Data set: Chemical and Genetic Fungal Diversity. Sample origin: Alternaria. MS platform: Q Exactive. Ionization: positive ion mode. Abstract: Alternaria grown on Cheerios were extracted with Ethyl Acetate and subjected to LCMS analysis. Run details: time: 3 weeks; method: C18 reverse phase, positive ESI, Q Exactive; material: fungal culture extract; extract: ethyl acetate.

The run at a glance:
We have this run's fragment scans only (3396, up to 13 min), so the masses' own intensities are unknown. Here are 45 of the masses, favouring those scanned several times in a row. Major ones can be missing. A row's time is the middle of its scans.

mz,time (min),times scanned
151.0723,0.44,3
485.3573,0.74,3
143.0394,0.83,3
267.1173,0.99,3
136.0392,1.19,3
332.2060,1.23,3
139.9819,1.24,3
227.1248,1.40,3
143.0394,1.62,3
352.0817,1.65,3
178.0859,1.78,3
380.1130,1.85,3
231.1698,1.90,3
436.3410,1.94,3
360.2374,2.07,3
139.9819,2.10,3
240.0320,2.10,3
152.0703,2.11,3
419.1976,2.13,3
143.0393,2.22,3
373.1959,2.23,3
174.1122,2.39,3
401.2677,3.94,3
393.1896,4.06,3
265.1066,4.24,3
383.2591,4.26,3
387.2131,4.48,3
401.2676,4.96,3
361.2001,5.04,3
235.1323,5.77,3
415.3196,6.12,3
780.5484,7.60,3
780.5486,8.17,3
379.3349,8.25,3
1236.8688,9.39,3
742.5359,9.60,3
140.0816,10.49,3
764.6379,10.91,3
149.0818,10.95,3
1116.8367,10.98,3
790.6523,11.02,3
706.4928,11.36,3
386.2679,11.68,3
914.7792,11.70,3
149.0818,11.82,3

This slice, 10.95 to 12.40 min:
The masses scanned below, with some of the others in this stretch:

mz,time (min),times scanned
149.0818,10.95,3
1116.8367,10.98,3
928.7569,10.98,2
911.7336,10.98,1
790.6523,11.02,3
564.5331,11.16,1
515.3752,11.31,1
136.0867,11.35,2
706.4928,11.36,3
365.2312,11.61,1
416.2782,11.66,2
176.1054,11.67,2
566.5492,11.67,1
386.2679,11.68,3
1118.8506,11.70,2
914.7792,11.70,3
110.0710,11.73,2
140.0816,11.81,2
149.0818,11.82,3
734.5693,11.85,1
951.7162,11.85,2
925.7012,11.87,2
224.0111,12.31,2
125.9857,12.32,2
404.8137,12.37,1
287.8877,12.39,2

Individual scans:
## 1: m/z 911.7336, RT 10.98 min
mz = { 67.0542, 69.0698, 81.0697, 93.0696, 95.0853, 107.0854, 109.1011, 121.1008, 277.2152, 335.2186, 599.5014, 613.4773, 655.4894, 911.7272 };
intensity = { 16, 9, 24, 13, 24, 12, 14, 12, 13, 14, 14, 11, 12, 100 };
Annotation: Tentative composition C55H100NaO8+.
Peaks: 67.0542 C5H7+; 69.0698 C5H9+; 81.0697 C6H9+; 93.0696 C7H9+; 95.0853 C7H11+; 107.0854 C8H11+; 109.1011 C8H13+; 277.2152 C18H29O2+; 335.2186 C18H32NaO4+; 613.4773 C37H66NaO5+; 655.4894 C39H68NaO6+; 911.7272 C55H100NaO8+ (precursor)

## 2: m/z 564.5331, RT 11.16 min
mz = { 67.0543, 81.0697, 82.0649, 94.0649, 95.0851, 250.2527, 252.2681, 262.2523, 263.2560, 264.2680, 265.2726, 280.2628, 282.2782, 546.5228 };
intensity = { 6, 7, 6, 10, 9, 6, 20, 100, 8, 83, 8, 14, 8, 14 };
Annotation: ceramide; Cer 36:2;O2; C36H69NO3; [M+H]+.
Peaks: 67.0543 C5H7+; 81.0697 C6H9+; 82.0649 C5H8N+; 94.0649 C6H8N+; 95.0851 C7H11+; 250.2527 C17H32N+; 252.2681 C17H34N+; 262.2523 C18H32N+; 264.2680 C18H34N+; 280.2628 C18H34NO+; 282.2782 C18H36NO+; 546.5228 C36H68NO2+

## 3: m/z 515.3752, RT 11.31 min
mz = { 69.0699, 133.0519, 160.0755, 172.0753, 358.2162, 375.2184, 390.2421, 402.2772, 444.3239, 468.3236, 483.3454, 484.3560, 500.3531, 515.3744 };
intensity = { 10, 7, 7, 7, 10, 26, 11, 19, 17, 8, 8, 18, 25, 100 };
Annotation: Low-mass fragments fit 69.0699 C5H9+.

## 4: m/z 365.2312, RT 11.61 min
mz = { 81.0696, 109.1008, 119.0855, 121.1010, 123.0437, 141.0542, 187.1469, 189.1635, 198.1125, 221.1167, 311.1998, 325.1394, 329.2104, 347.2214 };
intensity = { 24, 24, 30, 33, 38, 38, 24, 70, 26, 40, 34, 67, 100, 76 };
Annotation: Composition C21H33O5+; not identified further.
Peaks: 81.0696 C6H9+; 109.1008 C8H13+; 119.0855 C9H11+; 123.0437 C7H7O2+; 141.0542 C7H9O3+; 187.1469 C14H19+; 189.1635 C14H21+; 221.1167 C13H17O3+; 311.1998 C21H27O2+; 329.2104 C21H29O3+; 347.2214 C21H31O4+

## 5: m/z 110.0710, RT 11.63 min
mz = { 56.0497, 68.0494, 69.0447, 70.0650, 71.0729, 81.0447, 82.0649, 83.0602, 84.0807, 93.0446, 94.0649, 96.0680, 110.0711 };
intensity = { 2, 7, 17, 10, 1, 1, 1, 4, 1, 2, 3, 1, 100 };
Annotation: Composition C5H8N3+; not identified further.
Peaks: 56.0497 C3H6N+; 68.0494 C4H6N+; 69.0447 C3H5N2+; 70.0650 C4H8N+; 81.0447 C4H5N2+; 83.0602 C4H7N2+; 93.0446 C5H5N2+; 110.0711 C5H8N3+ (precursor)

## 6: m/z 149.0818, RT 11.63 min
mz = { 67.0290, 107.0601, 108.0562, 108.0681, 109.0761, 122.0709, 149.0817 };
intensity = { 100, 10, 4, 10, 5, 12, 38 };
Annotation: Composition C7H9N4+; not identified further.
Peaks: 67.0290 C3H3N2+; 107.0601 C6H7N2+; 108.0562 C5H6N3+; 108.0681 C6H8N2+•; 109.0761 C6H9N2+; 122.0709 C6H8N3+; 149.0817 C7H9N4+ (precursor)

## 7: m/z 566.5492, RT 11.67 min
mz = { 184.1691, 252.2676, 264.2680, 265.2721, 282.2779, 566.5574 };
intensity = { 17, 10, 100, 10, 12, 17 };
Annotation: Cer 18:1;O2/18:0, C36H71NO3, [M+H]+; ceramide by its class-specific fragments. Double-bond positions are not determined.
Peaks: 184.1691 C11H22NO+; 252.2676 C17H34N+; 264.2680 C18H34N+; 282.2779 C18H36NO+

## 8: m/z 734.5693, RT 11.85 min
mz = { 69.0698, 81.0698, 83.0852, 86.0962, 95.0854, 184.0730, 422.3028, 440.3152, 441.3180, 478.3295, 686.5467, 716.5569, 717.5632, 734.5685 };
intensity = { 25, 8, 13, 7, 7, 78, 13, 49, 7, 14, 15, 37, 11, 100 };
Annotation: Tentative composition C40H81NO8P+. Class: Glycerophospholipids.
Peaks: 69.0698 C5H9+; 81.0698 C6H9+; 83.0852 C6H11+; 86.0962 C5H12N+; 95.0854 C7H11+; 184.0730 C5H15NO4P+; 422.3028 C21H45NO5P+; 478.3295 C24H49NO6P+; 686.5467 C39H77NO6P+; 716.5569 C40H79NO7P+; 734.5685 C40H81NO8P+ (precursor)

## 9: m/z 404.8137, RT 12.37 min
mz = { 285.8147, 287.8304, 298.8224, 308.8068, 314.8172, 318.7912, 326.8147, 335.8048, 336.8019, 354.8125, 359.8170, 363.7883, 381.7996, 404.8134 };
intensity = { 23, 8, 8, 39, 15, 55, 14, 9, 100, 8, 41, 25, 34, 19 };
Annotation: Likely inorganic or metal-containing ion.

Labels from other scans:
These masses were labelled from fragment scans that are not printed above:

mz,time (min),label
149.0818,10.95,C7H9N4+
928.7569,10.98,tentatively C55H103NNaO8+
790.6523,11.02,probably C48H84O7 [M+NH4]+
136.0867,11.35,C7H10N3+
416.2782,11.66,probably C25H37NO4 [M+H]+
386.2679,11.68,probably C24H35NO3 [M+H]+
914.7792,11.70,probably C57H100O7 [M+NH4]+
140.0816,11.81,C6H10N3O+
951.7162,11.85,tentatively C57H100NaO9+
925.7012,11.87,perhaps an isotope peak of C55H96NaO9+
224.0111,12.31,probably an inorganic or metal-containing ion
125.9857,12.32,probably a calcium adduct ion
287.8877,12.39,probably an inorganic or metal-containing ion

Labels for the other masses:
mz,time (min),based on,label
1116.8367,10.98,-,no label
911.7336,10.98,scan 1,tentatively C55H100NaO8+
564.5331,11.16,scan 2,"Cer 36:2;O2, C36H69NO3 [M+H]+"
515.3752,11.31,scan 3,no label
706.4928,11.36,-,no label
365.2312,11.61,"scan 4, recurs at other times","C21H33O5+ (perhaps background, or a peak's tail)"
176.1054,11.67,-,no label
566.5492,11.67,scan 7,"Cer 18:1;O2/18:0, C36H71NO3 [M+H]+"
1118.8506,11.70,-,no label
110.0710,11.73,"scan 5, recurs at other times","C5H8N3+ (perhaps background, or a peak's tail)"
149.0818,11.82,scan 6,C7H9N4+
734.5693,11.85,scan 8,tentatively C40H81NO8P+
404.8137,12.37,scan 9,probably an inorganic or metal-containing ion